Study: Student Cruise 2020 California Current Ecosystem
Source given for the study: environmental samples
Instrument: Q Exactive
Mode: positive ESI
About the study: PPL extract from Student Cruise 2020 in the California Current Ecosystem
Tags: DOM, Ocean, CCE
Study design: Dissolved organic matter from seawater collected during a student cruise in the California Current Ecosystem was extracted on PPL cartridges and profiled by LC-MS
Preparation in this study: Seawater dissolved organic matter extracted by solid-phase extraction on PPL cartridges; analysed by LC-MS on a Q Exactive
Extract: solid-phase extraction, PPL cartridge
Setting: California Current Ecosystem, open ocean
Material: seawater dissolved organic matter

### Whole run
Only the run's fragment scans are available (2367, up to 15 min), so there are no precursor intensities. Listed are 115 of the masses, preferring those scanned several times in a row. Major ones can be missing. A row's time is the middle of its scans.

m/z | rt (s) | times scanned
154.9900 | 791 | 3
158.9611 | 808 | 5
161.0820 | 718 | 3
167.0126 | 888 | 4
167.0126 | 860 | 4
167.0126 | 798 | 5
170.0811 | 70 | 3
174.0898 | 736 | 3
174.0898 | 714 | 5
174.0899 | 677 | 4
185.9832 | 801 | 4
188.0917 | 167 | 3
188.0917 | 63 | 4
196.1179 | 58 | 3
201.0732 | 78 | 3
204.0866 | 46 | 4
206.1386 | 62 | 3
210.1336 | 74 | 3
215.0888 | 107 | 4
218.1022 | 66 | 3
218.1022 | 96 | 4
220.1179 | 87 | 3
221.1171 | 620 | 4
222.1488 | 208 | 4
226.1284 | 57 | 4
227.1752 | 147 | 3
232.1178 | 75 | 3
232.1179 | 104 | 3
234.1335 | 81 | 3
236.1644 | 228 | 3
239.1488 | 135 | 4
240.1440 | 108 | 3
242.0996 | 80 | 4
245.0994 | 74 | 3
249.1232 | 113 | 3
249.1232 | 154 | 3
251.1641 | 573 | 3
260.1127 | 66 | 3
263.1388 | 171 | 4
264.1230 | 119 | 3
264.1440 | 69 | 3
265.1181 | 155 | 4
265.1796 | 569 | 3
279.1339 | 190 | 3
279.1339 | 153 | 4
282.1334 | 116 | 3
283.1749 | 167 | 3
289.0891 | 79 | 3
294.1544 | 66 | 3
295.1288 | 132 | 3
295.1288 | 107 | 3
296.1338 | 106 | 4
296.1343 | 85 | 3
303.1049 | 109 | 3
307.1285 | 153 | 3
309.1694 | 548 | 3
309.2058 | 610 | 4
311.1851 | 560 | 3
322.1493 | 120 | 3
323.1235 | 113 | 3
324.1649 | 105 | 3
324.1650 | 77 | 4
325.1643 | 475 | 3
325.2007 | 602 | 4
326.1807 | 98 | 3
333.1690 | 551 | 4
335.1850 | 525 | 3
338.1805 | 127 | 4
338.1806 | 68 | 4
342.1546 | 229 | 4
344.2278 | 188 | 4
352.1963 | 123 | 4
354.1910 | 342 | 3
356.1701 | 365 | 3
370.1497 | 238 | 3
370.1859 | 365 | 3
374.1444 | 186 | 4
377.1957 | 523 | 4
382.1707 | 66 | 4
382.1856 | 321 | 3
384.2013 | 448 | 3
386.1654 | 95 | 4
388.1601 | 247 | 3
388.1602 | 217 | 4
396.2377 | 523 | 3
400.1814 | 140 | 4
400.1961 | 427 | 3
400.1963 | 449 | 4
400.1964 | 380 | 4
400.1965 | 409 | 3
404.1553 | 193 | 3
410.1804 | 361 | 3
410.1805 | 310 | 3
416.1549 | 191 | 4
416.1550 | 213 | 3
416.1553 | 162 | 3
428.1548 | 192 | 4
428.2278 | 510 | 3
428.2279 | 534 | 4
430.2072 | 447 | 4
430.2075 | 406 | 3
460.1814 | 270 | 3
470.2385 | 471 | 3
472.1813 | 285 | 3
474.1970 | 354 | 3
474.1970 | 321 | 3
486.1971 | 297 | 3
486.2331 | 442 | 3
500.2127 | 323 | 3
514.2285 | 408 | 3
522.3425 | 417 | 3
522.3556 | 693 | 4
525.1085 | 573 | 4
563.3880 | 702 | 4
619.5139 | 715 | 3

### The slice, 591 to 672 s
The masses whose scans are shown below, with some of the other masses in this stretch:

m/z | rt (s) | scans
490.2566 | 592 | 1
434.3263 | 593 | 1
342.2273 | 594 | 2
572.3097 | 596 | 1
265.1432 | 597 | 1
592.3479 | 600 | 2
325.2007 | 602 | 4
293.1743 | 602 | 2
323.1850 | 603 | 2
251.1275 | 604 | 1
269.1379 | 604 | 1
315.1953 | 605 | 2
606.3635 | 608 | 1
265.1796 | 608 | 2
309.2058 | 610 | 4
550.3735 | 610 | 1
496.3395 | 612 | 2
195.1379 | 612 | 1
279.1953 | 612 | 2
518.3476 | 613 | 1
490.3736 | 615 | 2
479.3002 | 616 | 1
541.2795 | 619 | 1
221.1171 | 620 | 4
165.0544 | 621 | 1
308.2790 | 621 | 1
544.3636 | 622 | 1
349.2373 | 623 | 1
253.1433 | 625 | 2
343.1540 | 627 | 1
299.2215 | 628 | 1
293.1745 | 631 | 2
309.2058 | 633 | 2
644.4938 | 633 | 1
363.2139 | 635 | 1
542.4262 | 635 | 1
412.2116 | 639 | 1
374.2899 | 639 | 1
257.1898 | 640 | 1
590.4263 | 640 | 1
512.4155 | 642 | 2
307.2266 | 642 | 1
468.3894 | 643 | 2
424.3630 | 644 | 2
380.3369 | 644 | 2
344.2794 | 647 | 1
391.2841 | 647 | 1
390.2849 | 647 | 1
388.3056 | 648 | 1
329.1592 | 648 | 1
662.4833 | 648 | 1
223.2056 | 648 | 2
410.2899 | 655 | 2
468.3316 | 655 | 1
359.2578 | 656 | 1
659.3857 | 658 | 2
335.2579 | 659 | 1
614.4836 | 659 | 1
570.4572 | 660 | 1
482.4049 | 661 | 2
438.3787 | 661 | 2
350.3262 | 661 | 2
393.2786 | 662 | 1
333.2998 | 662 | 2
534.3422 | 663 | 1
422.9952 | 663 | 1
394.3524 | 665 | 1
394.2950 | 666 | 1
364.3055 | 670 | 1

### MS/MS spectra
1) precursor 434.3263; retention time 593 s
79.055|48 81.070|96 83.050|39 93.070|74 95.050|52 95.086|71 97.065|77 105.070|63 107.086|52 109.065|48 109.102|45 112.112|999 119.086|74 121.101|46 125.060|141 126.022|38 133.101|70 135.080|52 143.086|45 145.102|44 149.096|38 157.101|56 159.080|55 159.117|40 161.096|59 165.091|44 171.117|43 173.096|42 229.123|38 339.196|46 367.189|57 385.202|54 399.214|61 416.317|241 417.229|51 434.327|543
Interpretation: The ion is C26H44NO4+. Estimated probability 0.99.
Peaks:
m/z 79.055 C6H7+
m/z 81.070 C6H9+
m/z 93.070 C7H9+
m/z 95.050 C6H7O+
m/z 95.086 C7H11+
m/z 97.065 C6H9O+
m/z 105.070 C8H9+
m/z 107.086 C8H11+
m/z 109.065 C7H9O+
m/z 109.102 C8H13+
m/z 112.112 C7H14N+
m/z 119.086 C9H11+
m/z 121.101 C9H13+
m/z 125.060 C7H9O2+
m/z 133.101 C10H13+
m/z 135.080 C9H11O+
m/z 143.086 C11H11+
m/z 145.102 C11H13+
m/z 157.101 C12H13+
m/z 159.080 C11H11O+
m/z 161.096 C11H13O+
m/z 165.091 C10H13O2+
m/z 171.117 C13H15+
m/z 173.096 C12H13O+
m/z 416.317 C26H42NO3+ (H2O lost)
m/z 434.327 C26H44NO4+ precursor

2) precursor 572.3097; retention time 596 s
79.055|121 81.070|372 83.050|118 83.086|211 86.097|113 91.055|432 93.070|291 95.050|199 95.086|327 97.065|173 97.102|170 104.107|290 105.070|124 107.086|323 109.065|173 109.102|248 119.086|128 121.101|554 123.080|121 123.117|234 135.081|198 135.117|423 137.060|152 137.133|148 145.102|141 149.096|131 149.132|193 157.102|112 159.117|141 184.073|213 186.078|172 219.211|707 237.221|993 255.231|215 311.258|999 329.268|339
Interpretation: The ion is C25H50NO11S+. Estimated probability 0.99.
Peaks:
m/z 79.055 C6H7+
m/z 81.070 C6H9+
m/z 83.050 C5H7O+
m/z 83.086 C6H11+
m/z 91.055 C7H7+
m/z 93.070 C7H9+
m/z 95.050 C6H7O+
m/z 95.086 C7H11+
m/z 97.065 C6H9O+
m/z 97.102 C7H13+
m/z 105.070 C8H9+
m/z 107.086 C8H11+
m/z 109.065 C7H9O+
m/z 109.102 C8H13+
m/z 119.086 C9H11+
m/z 121.101 C9H13+
m/z 123.080 C8H11O+
m/z 123.117 C9H15+
m/z 135.081 C9H11O+
m/z 135.117 C10H15+
m/z 137.060 C8H9O2+
m/z 137.133 C10H17+
m/z 145.102 C11H13+
m/z 149.096 C10H13O+
m/z 149.132 C11H17+
m/z 157.102 C12H13+
m/z 159.117 C12H15+
m/z 219.211 C16H27+
m/z 237.221 C16H29O+
m/z 255.231 C16H31O2+
m/z 311.258 C19H35O3+
m/z 329.268 C19H37O4+

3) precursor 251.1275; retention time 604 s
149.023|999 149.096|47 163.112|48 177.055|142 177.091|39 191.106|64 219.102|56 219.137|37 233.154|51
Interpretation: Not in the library, but it fragments like Dibutyl phthalate (CCCCOC(=O)c1ccccc1C(=O)OCCCC) offset by -28.0313 = -C2H4. Ion C14H19O4+, neutral C14H18O4. The link is tentative.
Peaks:
m/z 149.023 C8H5O3+
m/z 177.055 C10H9O3+ (C4H10O lost)

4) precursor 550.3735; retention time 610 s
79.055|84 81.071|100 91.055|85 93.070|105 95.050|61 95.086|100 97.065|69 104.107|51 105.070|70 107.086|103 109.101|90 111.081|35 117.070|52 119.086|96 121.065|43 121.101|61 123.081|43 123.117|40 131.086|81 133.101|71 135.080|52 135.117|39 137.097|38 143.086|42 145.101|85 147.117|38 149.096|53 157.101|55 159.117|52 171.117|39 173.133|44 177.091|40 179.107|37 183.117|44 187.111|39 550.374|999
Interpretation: Best ion formula, uncertain: C31H52NO7+. Estimated probability 0.88.
Peaks:
m/z 79.055 C6H7+
m/z 81.071 C6H9+
m/z 91.055 C7H7+
m/z 93.070 C7H9+
m/z 95.050 C6H7O+
m/z 95.086 C7H11+
m/z 97.065 C6H9O+
m/z 104.107 C5H14NO+
m/z 105.070 C8H9+
m/z 107.086 C8H11+
m/z 109.101 C8H13+
m/z 111.081 C7H11O+
m/z 117.070 C9H9+
m/z 119.086 C9H11+
m/z 121.065 C8H9O+
m/z 121.101 C9H13+
m/z 123.081 C8H11O+
m/z 123.117 C9H15+
m/z 131.086 C10H11+
m/z 133.101 C10H13+
m/z 135.080 C9H11O+
m/z 135.117 C10H15+
m/z 137.097 C9H13O+
m/z 143.086 C11H11+
m/z 145.101 C11H13+
m/z 147.117 C11H15+
m/z 149.096 C10H13O+
m/z 157.101 C12H13+
m/z 159.117 C12H15+
m/z 171.117 C13H15+
m/z 173.133 C13H17+
m/z 177.091 C11H13O2+
m/z 179.107 C11H15O2+
m/z 183.117 C14H15+
m/z 187.111 C13H15O+
m/z 550.374 C31H52NO7+ precursor

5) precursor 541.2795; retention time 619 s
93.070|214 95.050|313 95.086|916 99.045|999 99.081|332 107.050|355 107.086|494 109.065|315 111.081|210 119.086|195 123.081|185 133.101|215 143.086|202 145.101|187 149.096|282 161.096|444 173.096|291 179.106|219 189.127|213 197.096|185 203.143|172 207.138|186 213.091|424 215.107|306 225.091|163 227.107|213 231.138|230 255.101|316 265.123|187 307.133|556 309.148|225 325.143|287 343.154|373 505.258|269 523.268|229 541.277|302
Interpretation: The ion is C31H41O8+. Estimated probability 0.99.
Peaks:
m/z 93.070 C7H9+
m/z 95.050 C6H7O+
m/z 95.086 C7H11+
m/z 99.045 C5H7O2+
m/z 99.081 C6H11O+
m/z 107.050 C7H7O+
m/z 107.086 C8H11+
m/z 109.065 C7H9O+
m/z 111.081 C7H11O+
m/z 119.086 C9H11+
m/z 123.081 C8H11O+
m/z 133.101 C10H13+
m/z 143.086 C11H11+
m/z 145.101 C11H13+
m/z 149.096 C10H13O+
m/z 161.096 C11H13O+
m/z 173.096 C12H13O+
m/z 179.106 C11H15O2+
m/z 189.127 C13H17O+
m/z 197.096 C14H13O+
m/z 203.143 C14H19O+
m/z 207.138 C13H19O2+
m/z 213.091 C14H13O2+
m/z 215.107 C14H15O2+
m/z 225.091 C15H13O2+
m/z 227.107 C15H15O2+
m/z 231.138 C15H19O2+
m/z 255.101 C16H15O3+
m/z 265.123 C18H17O2+
m/z 307.133 C20H19O3+
m/z 309.148 C20H21O3+
m/z 325.143 C20H21O4+
m/z 343.154 C20H23O5+
m/z 505.258 C31H37O6+ (2 H2O lost)
m/z 541.277 C31H41O8+ precursor

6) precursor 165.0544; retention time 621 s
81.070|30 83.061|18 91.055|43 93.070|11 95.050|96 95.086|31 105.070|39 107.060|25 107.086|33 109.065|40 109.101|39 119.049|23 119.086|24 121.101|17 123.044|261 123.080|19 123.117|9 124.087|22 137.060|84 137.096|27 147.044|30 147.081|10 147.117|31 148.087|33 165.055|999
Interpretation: The ion is C9H9O3+. Estimated probability 1.00.
Peaks:
m/z 81.070 C6H9+ (C3O3 lost)
m/z 91.055 C7H7+ (C2H2O3 lost)
m/z 93.070 C7H9+ (C2O3 lost)
m/z 95.050 C6H7O+ (C3H2O2 lost)
m/z 109.065 C7H9O+ (C2O2 lost)
m/z 119.049 C8H7O+ (CH2O2 lost)
m/z 123.044 C7H7O2+ (C2H2O lost)
m/z 137.060 C8H9O2+ (CO lost)
m/z 147.044 C9H7O2+ (H2O lost)
m/z 165.055 C9H9O3+ precursor

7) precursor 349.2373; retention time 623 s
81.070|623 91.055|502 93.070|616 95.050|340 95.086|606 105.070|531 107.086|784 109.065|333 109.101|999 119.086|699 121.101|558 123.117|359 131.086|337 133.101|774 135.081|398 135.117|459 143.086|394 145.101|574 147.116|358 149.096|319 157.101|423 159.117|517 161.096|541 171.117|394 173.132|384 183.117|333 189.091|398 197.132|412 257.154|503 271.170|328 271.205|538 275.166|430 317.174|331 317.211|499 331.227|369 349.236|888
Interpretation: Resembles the [M+H]+ spectrum of a known compound (CC(=O)OCC(=CC(=O)O)CCC1=C(C)CC(=O)C2C(C)(C)CCCC12C, m/z 377.2323); the precursor differs by -CO. Ion C21H33O4+, neutral C21H32O4. The scaffold is a hypothesis.
Peaks:
m/z 81.070 C6H9+
m/z 91.055 C7H7+
m/z 93.070 C7H9+
m/z 95.050 C6H7O+
m/z 95.086 C7H11+
m/z 105.070 C8H9+
m/z 107.086 C8H11+
m/z 109.065 C7H9O+
m/z 109.101 C8H13+
m/z 119.086 C9H11+
m/z 121.101 C9H13+
m/z 123.117 C9H15+
m/z 131.086 C10H11+
m/z 133.101 C10H13+
m/z 135.081 C9H11O+
m/z 135.117 C10H15+
m/z 143.086 C11H11+
m/z 145.101 C11H13+
m/z 147.116 C11H15+
m/z 149.096 C10H13O+
m/z 157.101 C12H13+
m/z 159.117 C12H15+
m/z 161.096 C11H13O+
m/z 171.117 C13H15+
m/z 173.132 C13H17+
m/z 189.091 C12H13O2+
m/z 271.205 C19H27O+ (C2H6O3 lost)
m/z 317.211 C20H29O3+ (CH4O lost)
m/z 349.236 C21H33O4+ precursor

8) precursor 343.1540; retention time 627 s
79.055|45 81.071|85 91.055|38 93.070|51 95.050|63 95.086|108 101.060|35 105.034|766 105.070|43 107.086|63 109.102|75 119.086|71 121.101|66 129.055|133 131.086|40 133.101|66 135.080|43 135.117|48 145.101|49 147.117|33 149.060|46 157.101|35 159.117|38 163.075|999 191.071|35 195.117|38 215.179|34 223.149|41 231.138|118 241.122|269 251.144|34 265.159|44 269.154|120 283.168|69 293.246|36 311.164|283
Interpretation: The ion is C20H23O5+. Estimated probability 1.00.
Peaks:
m/z 79.055 C6H7+
m/z 81.071 C6H9+
m/z 93.070 C7H9+
m/z 95.050 C6H7O+
m/z 95.086 C7H11+
m/z 105.034 C7H5O+
m/z 105.070 C8H9+
m/z 107.086 C8H11+
m/z 109.102 C8H13+
m/z 119.086 C9H11+
m/z 121.101 C9H13+
m/z 129.055 C6H9O3+
m/z 131.086 C10H11+
m/z 133.101 C10H13+
m/z 135.080 C9H11O+
m/z 135.117 C10H15+
m/z 145.101 C11H13+
m/z 149.060 C9H9O2+
m/z 163.075 C10H11O2+
m/z 223.149 C17H19+
m/z 231.138 C15H19O2+
m/z 241.122 C16H17O2+
m/z 265.159 C19H21O+ (CH2O4 lost)
m/z 269.154 C18H21O2+ (C2H2O3 lost)

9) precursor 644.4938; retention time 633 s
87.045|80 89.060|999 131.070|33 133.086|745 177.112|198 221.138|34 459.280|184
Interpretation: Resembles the [M+NH4]+ spectrum of Polidocanol (CCCCCCCCCCCCOCCOCCOCCOCCOCCOCCOCCOCCOCCO, m/z 600.4681); the precursor differs by +C2H4O. That gives C32H66O11 ([M+NH4]+). The link is tentative.
Peaks:
m/z 87.045 C4H7O2+
m/z 89.060 C4H9O2+
m/z 131.070 C6H11O3+
m/z 133.086 C6H13O3+
m/z 177.112 C8H17O4+
m/z 459.280 C20H43O11+

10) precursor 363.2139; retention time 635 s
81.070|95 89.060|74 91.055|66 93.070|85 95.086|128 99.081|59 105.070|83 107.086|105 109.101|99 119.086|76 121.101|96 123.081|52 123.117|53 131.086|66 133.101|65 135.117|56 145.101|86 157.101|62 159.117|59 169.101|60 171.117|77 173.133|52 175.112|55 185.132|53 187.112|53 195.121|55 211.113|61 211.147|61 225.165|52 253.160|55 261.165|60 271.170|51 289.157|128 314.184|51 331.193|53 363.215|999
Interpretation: The ion is C19H32NaO5+. Another ion of the same compound would help confirm this. Estimated probability 0.96.
Peaks:
m/z 81.070 C6H9+
m/z 91.055 C7H7+
m/z 93.070 C7H9+
m/z 95.086 C7H11+
m/z 99.081 C6H11O+
m/z 105.070 C8H9+
m/z 107.086 C8H11+
m/z 109.101 C8H13+
m/z 119.086 C9H11+
m/z 121.101 C9H13+
m/z 123.081 C8H11O+
m/z 123.117 C9H15+
m/z 131.086 C10H11+
m/z 133.101 C10H13+
m/z 135.117 C10H15+
m/z 145.101 C11H13+
m/z 157.101 C12H13+
m/z 159.117 C12H15+
m/z 169.101 C13H13+
m/z 171.117 C13H15+
m/z 173.133 C13H17+
m/z 175.112 C12H15O+
m/z 185.132 C14H17+
m/z 187.112 C13H15O+
m/z 225.165 C17H21+
m/z 253.160 C18H21O+
m/z 271.170 C18H23O2+
m/z 363.215 C19H32NaO5+ precursor

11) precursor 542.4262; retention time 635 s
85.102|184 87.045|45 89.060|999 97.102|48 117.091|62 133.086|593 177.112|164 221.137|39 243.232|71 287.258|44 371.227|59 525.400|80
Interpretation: Level 3: related to the [M+NH4]+ ion of Polidocanol, CCCCCCCCCCCCOCCOCCOCCOCCOCCOCCOCCOCCOCCO, with -C3H6O (-58.0419 Da). Formula C27H56O9, [M+NH4]+. The scaffold is a hypothesis.
Peaks:
m/z 85.102 C6H13+
m/z 87.045 C4H7O2+
m/z 89.060 C4H9O2+
m/z 97.102 C7H13+
m/z 117.091 C6H13O2+
m/z 133.086 C6H13O3+
m/z 177.112 C8H17O4+
m/z 243.232 C15H31O2+
m/z 371.227 C16H35O9+
m/z 525.400 C27H57O9+ (NH3 lost)

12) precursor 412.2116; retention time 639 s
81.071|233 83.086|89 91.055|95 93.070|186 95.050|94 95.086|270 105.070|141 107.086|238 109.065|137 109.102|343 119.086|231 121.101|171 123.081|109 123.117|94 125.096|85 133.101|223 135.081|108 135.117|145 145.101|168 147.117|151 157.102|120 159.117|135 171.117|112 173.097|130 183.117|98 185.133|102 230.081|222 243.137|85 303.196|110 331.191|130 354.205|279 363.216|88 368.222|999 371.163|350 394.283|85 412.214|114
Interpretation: Mass differences fit CO2 to 368.222. Fragments with one fitting formula: 171.117 C13H15+, 159.117 C12H15+, 157.102 C12H13+, 147.117 C11H15+, 145.101 C11H13+, 135.117 C10H15+, 135.081 C9H11O+, 133.101 C10H13+, 125.096 C8H13O+, 123.117 C9H15+, 123.081 C8H11O+, 121.101 C9H13+, 119.086 C9H11+, 109.102 C8H13+, 109.065 C7H9O+, 107.086 C8H11+, 105.070 C8H9+, 95.086 C7H11+, 95.050 C6H7O+, 93.070 C7H9+, 83.086 C6H11+, 81.071 C6H9+. No confident formula. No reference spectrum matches.

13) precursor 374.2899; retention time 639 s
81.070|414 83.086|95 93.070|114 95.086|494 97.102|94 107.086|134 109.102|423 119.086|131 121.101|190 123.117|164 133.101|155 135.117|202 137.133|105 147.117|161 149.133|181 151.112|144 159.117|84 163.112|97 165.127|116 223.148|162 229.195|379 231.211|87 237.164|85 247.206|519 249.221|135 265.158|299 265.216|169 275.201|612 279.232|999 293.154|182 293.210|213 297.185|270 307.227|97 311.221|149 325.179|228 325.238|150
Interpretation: Ion C20H40NO5+, likely [M+NH4]+ of C20H36O5; structure open. Estimated probability 0.97.
Peaks:
m/z 81.070 C6H9+
m/z 83.086 C6H11+
m/z 93.070 C7H9+
m/z 95.086 C7H11+
m/z 97.102 C7H13+
m/z 107.086 C8H11+
m/z 109.102 C8H13+
m/z 119.086 C9H11+
m/z 121.101 C9H13+
m/z 123.117 C9H15+
m/z 133.101 C10H13+
m/z 135.117 C10H15+
m/z 137.133 C10H17+
m/z 147.117 C11H15+
m/z 149.133 C11H17+
m/z 151.112 C10H15O+
m/z 159.117 C12H15+
m/z 163.112 C11H15O+
m/z 165.127 C11H17O+
m/z 229.195 C17H25+
m/z 231.211 C17H27+
m/z 247.206 C17H27O+
m/z 249.221 C17H29O+
m/z 265.216 C17H29O2+
m/z 275.201 C18H27O2+
m/z 279.232 C18H31O2+
m/z 307.227 C19H31O3+
m/z 311.221 C18H31O4+
m/z 325.238 C19H33O4+

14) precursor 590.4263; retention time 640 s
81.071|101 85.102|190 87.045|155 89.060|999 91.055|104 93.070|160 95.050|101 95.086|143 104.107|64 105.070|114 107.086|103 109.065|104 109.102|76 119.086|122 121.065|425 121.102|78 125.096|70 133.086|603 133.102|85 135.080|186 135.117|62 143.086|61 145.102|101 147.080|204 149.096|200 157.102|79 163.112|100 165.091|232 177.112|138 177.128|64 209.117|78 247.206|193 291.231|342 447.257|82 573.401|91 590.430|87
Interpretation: The ion is C31H60NO9+. Estimated probability 1.00.
Peaks:
m/z 81.071 C6H9+
m/z 85.102 C6H13+
m/z 87.045 C4H7O2+
m/z 91.055 C7H7+
m/z 93.070 C7H9+
m/z 95.050 C6H7O+
m/z 95.086 C7H11+
m/z 105.070 C8H9+
m/z 107.086 C8H11+
m/z 109.065 C7H9O+
m/z 109.102 C8H13+
m/z 119.086 C9H11+
m/z 121.065 C8H9O+
m/z 121.102 C9H13+
m/z 125.096 C8H13O+
m/z 133.102 C10H13+
m/z 135.080 C9H11O+
m/z 135.117 C10H15+
m/z 143.086 C11H11+
m/z 145.102 C11H13+
m/z 147.080 C10H11O+
m/z 149.096 C10H13O+
m/z 157.102 C12H13+
m/z 163.112 C11H15O+
m/z 165.091 C10H13O2+
m/z 177.128 C12H17O+
m/z 209.117 C12H17O3+
m/z 247.206 C17H27O+
m/z 573.401 C31H57O9+ (NH3 lost)
m/z 590.430 C31H60NO9+ precursor

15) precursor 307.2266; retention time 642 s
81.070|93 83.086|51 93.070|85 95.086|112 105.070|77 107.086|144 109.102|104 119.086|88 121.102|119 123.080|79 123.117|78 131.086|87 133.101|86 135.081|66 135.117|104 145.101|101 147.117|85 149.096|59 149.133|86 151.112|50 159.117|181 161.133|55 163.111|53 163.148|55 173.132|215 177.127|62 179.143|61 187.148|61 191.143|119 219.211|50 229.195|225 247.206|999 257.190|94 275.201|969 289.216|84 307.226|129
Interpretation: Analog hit: Canangalia H | COC(=O)C=C(C)CCC1C(C)(O)CCC(O)C1(C)C | [M+H-2H2O]+ | delta +58.0419 | +C3H6O. That gives C19H31O3+. The formula is firmer than the structure.
Peaks:
m/z 81.070 C6H9+
m/z 83.086 C6H11+
m/z 93.070 C7H9+
m/z 95.086 C7H11+
m/z 105.070 C8H9+
m/z 107.086 C8H11+
m/z 109.102 C8H13+
m/z 119.086 C9H11+
m/z 121.102 C9H13+
m/z 123.080 C8H11O+
m/z 123.117 C9H15+
m/z 133.101 C10H13+
m/z 135.117 C10H15+
m/z 145.101 C11H13+
m/z 147.117 C11H15+
m/z 149.096 C10H13O+
m/z 151.112 C10H15O+
m/z 159.117 C12H15+
m/z 161.133 C12H17+
m/z 163.111 C11H15O+
m/z 173.132 C13H17+
m/z 177.127 C12H17O+
m/z 179.143 C12H19O+
m/z 191.143 C13H19O+
m/z 247.206 C17H27O+ (C2H4O2 lost)
m/z 257.190 C18H25O+
m/z 275.201 C18H27O2+ (CH4O lost)
m/z 307.226 C19H31O3+ precursor

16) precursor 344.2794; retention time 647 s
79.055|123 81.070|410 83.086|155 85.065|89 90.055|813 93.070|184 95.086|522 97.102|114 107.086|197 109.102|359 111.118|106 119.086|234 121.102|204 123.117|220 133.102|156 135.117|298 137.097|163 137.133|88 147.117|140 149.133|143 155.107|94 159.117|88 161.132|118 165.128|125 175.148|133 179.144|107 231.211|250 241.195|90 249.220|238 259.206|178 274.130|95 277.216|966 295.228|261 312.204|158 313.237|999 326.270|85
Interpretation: The ion is C19H38NO4+. Estimated probability 1.00.
Peaks:
m/z 79.055 C6H7+
m/z 81.070 C6H9+
m/z 83.086 C6H11+
m/z 85.065 C5H9O+
m/z 93.070 C7H9+
m/z 95.086 C7H11+
m/z 97.102 C7H13+
m/z 107.086 C8H11+
m/z 109.102 C8H13+
m/z 111.118 C8H15+
m/z 119.086 C9H11+
m/z 121.102 C9H13+
m/z 123.117 C9H15+
m/z 133.102 C10H13+
m/z 135.117 C10H15+
m/z 137.097 C9H13O+
m/z 137.133 C10H17+
m/z 147.117 C11H15+
m/z 149.133 C11H17+
m/z 155.107 C9H15O2+
m/z 159.117 C12H15+
m/z 161.132 C12H17+
m/z 165.128 C11H17O+
m/z 175.148 C13H19+
m/z 179.144 C12H19O+
m/z 231.211 C17H27+
m/z 241.195 C18H25+
m/z 259.206 C18H27O+
m/z 277.216 C18H29O2+
m/z 295.228 C18H31O3+
m/z 313.237 C18H33O4+ (CH5N lost)
m/z 326.270 C19H36NO3+ (H2O lost)

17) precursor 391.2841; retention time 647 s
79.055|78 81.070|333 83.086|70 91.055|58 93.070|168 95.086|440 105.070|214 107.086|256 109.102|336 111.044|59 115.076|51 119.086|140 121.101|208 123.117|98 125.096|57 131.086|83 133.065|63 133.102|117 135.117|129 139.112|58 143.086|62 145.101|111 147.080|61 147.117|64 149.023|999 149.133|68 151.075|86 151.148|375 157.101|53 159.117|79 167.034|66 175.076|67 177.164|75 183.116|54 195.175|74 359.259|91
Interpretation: The ion is C24H39O4+. Estimated probability 0.99.
Peaks:
m/z 79.055 C6H7+
m/z 81.070 C6H9+
m/z 83.086 C6H11+
m/z 91.055 C7H7+
m/z 93.070 C7H9+
m/z 95.086 C7H11+
m/z 105.070 C8H9+
m/z 107.086 C8H11+
m/z 109.102 C8H13+
m/z 111.044 C6H7O2+
m/z 115.076 C6H11O2+
m/z 119.086 C9H11+
m/z 121.101 C9H13+
m/z 123.117 C9H15+
m/z 125.096 C8H13O+
m/z 131.086 C10H11+
m/z 133.065 C9H9O+
m/z 133.102 C10H13+
m/z 135.117 C10H15+
m/z 139.112 C9H15O+
m/z 143.086 C11H11+
m/z 145.101 C11H13+
m/z 147.080 C10H11O+
m/z 147.117 C11H15+
m/z 149.023 C8H5O3+
m/z 149.133 C11H17+
m/z 151.075 C9H11O2+
m/z 151.148 C11H19+
m/z 157.101 C12H13+
m/z 159.117 C12H15+
m/z 167.034 C8H7O4+
m/z 175.076 C11H11O2+
m/z 177.164 C13H21+
m/z 195.175 C13H23O+
m/z 359.259 C23H35O3+ (CH4O lost)

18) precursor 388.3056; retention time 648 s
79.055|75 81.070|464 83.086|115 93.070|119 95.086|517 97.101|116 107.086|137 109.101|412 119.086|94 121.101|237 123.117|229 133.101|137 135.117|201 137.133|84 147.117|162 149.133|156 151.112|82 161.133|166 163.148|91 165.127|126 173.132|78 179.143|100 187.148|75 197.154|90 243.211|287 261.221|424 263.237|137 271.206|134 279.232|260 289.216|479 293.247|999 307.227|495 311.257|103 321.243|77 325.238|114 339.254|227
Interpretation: The ion is C21H42NO5+. Estimated probability 1.00.
Peaks:
m/z 79.055 C6H7+
m/z 81.070 C6H9+
m/z 83.086 C6H11+
m/z 93.070 C7H9+
m/z 95.086 C7H11+
m/z 97.101 C7H13+
m/z 107.086 C8H11+
m/z 109.101 C8H13+
m/z 119.086 C9H11+
m/z 121.101 C9H13+
m/z 123.117 C9H15+
m/z 133.101 C10H13+
m/z 135.117 C10H15+
m/z 137.133 C10H17+
m/z 147.117 C11H15+
m/z 149.133 C11H17+
m/z 151.112 C10H15O+
m/z 161.133 C12H17+
m/z 163.148 C12H19+
m/z 165.127 C11H17O+
m/z 173.132 C13H17+
m/z 179.143 C12H19O+
m/z 187.148 C14H19+
m/z 197.154 C12H21O2+
m/z 243.211 C18H27+
m/z 261.221 C18H29O+
m/z 263.237 C18H31O+
m/z 271.206 C19H27O+
m/z 279.232 C18H31O2+
m/z 289.216 C19H29O2+
m/z 293.247 C19H33O2+
m/z 307.227 C19H31O3+
m/z 321.243 C20H33O3+
m/z 325.238 C19H33O4+
m/z 339.254 C20H35O4+

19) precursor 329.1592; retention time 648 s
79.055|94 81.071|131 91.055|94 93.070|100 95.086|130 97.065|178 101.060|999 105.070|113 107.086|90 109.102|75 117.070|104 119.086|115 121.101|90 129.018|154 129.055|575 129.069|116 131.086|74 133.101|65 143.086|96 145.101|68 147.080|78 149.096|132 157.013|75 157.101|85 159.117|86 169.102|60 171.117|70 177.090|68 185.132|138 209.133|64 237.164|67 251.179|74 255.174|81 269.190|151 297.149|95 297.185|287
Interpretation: The ion is C16H25O7+. Estimated probability 0.97.
Peaks:
m/z 79.055 C6H7+
m/z 81.071 C6H9+
m/z 91.055 C7H7+
m/z 93.070 C7H9+
m/z 95.086 C7H11+
m/z 97.065 C6H9O+
m/z 101.060 C5H9O2+
m/z 105.070 C8H9+
m/z 107.086 C8H11+
m/z 109.102 C8H13+
m/z 117.070 C9H9+
m/z 119.086 C9H11+
m/z 121.101 C9H13+
m/z 129.018 C5H5O4+
m/z 129.055 C6H9O3+
m/z 129.069 C10H9+
m/z 131.086 C10H11+
m/z 133.101 C10H13+
m/z 143.086 C11H11+
m/z 145.101 C11H13+
m/z 147.080 C10H11O+
m/z 149.096 C10H13O+
m/z 157.013 C6H5O5+
m/z 157.101 C12H13+
m/z 159.117 C12H15+
m/z 169.102 C13H13+
m/z 171.117 C13H15+
m/z 177.090 C11H13O2+
m/z 185.132 C14H17+

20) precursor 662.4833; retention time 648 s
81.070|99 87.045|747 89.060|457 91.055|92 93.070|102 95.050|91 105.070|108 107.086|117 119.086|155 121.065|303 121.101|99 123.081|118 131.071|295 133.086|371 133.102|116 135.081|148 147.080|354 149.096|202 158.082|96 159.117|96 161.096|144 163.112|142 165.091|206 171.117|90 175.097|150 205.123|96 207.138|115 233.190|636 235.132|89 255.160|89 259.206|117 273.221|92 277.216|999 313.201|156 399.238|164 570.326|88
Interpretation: Ion C35H68NO10+, likely [M+NH4]+ of C35H64O10; structure open. Estimated probability 0.93.
Peaks:
m/z 81.070 C6H9+
m/z 87.045 C4H7O2+
m/z 91.055 C7H7+
m/z 93.070 C7H9+
m/z 95.050 C6H7O+
m/z 105.070 C8H9+
m/z 107.086 C8H11+
m/z 119.086 C9H11+
m/z 121.065 C8H9O+
m/z 121.101 C9H13+
m/z 123.081 C8H11O+
m/z 131.071 C6H11O3+
m/z 133.102 C10H13+
m/z 135.081 C9H11O+
m/z 147.080 C10H11O+
m/z 149.096 C10H13O+
m/z 158.082 C7H12NO3+
m/z 159.117 C12H15+
m/z 161.096 C11H13O+
m/z 163.112 C11H15O+
m/z 165.091 C10H13O2+
m/z 171.117 C13H15+
m/z 175.097 C8H15O4+
m/z 205.123 C13H17O2+
m/z 207.138 C13H19O2+
m/z 233.190 C16H25O+
m/z 235.132 C14H19O3+
m/z 255.160 C14H23O4+
m/z 259.206 C18H27O+
m/z 273.221 C19H29O+
m/z 277.216 C18H29O2+
m/z 313.201 C17H29O5+

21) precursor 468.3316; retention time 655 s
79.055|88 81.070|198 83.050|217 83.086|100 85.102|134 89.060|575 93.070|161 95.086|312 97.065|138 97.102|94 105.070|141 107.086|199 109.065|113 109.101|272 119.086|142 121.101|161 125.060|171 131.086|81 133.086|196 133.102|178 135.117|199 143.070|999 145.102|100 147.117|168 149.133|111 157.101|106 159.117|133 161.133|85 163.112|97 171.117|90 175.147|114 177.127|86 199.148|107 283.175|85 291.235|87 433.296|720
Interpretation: Ion C26H46NO6+, likely [M+NH4]+ of C26H42O6; structure open. Estimated probability 0.96.
Peaks:
m/z 79.055 C6H7+
m/z 81.070 C6H9+
m/z 83.050 C5H7O+
m/z 83.086 C6H11+
m/z 85.102 C6H13+
m/z 93.070 C7H9+
m/z 95.086 C7H11+
m/z 97.065 C6H9O+
m/z 97.102 C7H13+
m/z 105.070 C8H9+
m/z 107.086 C8H11+
m/z 109.065 C7H9O+
m/z 109.101 C8H13+
m/z 119.086 C9H11+
m/z 121.101 C9H13+
m/z 125.060 C7H9O2+
m/z 131.086 C10H11+
m/z 133.102 C10H13+
m/z 135.117 C10H15+
m/z 143.070 C7H11O3+
m/z 145.102 C11H13+
m/z 147.117 C11H15+
m/z 149.133 C11H17+
m/z 157.101 C12H13+
m/z 159.117 C12H15+
m/z 161.133 C12H17+
m/z 163.112 C11H15O+
m/z 171.117 C13H15+
m/z 177.127 C12H17O+
m/z 199.148 C15H19+
m/z 433.296 C26H41O5+ (H2O + NH3 lost)

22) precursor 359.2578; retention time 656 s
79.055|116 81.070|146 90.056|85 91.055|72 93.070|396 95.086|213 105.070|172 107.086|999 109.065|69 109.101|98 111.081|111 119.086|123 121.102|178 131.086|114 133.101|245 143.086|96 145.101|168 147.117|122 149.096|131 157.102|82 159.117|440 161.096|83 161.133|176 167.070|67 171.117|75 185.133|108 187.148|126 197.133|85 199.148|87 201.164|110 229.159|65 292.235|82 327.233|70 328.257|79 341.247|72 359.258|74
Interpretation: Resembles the [M+H]+ spectrum of Bufalin (CC12CCC(O)CC1CCC1C2CCC2(C)C(c3ccc(=O)oc3)CCC12O, m/z 387.2530); the precursor differs by -CO. Likely C23H34O3, observed as [M+H]+. The link is tentative.
Peaks:
m/z 79.055 C6H7+
m/z 81.070 C6H9+
m/z 91.055 C7H7+
m/z 93.070 C7H9+
m/z 95.086 C7H11+
m/z 105.070 C8H9+
m/z 107.086 C8H11+
m/z 109.101 C8H13+
m/z 119.086 C9H11+
m/z 121.102 C9H13+
m/z 131.086 C10H11+
m/z 133.101 C10H13+
m/z 143.086 C11H11+
m/z 145.101 C11H13+
m/z 147.117 C11H15+
m/z 157.102 C12H13+
m/z 159.117 C12H15+
m/z 161.096 C11H13O+
m/z 161.133 C12H17+
m/z 171.117 C13H15+
m/z 185.133 C14H17+
m/z 187.148 C14H19+
m/z 197.133 C15H17+
m/z 199.148 C15H19+
m/z 359.258 C23H35O3+ precursor

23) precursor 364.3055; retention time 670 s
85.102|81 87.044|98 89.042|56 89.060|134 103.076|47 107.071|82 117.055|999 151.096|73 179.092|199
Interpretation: [M+NH4]+ of C19H38O5; a weak lead is methyl 2-[2-(2-dodecoxyethoxy)ethoxy]acetate, CCCCCCCCCCCCOCCOCCOCC(=O)OC or something close to it. Estimated probability 0.55.
Peaks:
m/z 85.102 C6H13+
m/z 87.044 C4H7O2+
m/z 103.076 C5H11O2+
m/z 107.071 C4H11O3+
m/z 117.055 C5H9O3+
m/z 151.096 C6H15O4+
m/z 179.092 C7H15O5+

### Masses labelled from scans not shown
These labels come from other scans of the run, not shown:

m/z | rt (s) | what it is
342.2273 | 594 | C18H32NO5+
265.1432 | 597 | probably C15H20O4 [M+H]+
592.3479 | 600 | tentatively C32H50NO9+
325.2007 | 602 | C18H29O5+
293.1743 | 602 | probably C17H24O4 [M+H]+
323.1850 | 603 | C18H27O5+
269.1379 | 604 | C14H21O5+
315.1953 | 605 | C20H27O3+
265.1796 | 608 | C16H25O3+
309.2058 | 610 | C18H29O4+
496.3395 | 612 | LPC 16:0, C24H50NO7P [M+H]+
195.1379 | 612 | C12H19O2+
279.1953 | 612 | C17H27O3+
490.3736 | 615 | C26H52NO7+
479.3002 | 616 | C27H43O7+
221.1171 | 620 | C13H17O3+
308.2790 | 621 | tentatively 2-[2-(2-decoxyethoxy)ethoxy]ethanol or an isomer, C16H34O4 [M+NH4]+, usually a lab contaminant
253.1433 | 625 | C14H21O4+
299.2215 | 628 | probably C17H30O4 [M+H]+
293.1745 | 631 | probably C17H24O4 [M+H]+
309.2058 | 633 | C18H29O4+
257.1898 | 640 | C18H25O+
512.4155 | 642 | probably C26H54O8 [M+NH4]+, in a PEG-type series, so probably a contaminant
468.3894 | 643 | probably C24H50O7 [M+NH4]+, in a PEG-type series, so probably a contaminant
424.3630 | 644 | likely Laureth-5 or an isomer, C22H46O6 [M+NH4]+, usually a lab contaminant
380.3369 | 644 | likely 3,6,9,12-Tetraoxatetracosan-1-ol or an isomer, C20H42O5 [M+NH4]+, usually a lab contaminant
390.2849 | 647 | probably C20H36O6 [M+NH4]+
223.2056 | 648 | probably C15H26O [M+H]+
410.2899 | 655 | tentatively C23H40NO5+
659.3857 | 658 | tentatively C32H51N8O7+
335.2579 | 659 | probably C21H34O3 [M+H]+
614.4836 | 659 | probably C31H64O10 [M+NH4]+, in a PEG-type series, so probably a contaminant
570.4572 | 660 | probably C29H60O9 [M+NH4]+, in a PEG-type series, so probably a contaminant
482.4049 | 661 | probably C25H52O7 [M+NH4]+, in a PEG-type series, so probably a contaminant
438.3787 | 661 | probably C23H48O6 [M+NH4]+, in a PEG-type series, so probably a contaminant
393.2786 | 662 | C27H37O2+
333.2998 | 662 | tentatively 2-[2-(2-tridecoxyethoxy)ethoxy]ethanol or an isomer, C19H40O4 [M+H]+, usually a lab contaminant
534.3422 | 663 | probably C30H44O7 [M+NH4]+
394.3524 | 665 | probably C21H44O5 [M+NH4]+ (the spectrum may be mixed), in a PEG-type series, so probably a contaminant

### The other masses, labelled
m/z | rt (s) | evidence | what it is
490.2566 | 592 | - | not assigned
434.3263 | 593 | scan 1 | C26H44NO4+
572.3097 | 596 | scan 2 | C25H50NO11S+
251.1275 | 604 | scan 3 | C14H19O4+
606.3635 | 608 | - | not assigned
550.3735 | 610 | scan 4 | tentatively C31H52NO7+
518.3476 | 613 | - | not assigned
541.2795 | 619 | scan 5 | C31H41O8+
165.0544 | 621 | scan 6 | C9H9O3+
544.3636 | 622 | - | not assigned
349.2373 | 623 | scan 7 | probably C21H32O4 [M+H]+
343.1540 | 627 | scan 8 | C20H23O5+
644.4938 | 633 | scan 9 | probably C32H66O11 [M+NH4]+, in a PEG-type series, so probably a contaminant
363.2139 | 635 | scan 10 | probably C19H32NaO5+
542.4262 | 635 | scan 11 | probably C27H56O9 [M+NH4]+
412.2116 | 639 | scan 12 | not assigned
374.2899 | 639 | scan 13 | probably C20H36O5 [M+NH4]+
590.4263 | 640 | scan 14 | C31H60NO9+
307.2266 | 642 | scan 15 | C19H31O3+
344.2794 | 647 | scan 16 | C19H38NO4+
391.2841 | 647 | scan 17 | C24H39O4+
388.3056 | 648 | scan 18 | C21H42NO5+
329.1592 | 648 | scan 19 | C16H25O7+
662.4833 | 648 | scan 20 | probably C35H64O10 [M+NH4]+
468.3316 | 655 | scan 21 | probably C26H42O6 [M+NH4]+
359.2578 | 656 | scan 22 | probably C23H34O3 [M+H]+
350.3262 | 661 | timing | probably [M+NH4]+ of the molecule that gives 333.2998 (tentatively 2-[2-(2-tridecoxyethoxy)ethoxy]ethanol or an isomer), usually a lab contaminant
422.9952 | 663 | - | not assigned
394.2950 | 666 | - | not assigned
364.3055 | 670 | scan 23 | tentatively methyl 2-[2-(2-dodecoxyethoxy)ethoxy]acetate or an isomer, C19H38O5 [M+NH4]+, usually a lab contaminant

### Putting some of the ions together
- At 662 s, 2 masses probably come from one molecule, tentatively 2-[2-(2-tridecoxyethoxy)ethoxy]ethanol or an isomer (C19H40O4), usually a lab contaminant: 333.2998 [M+H]+ and 350.3262 [M+NH4]+.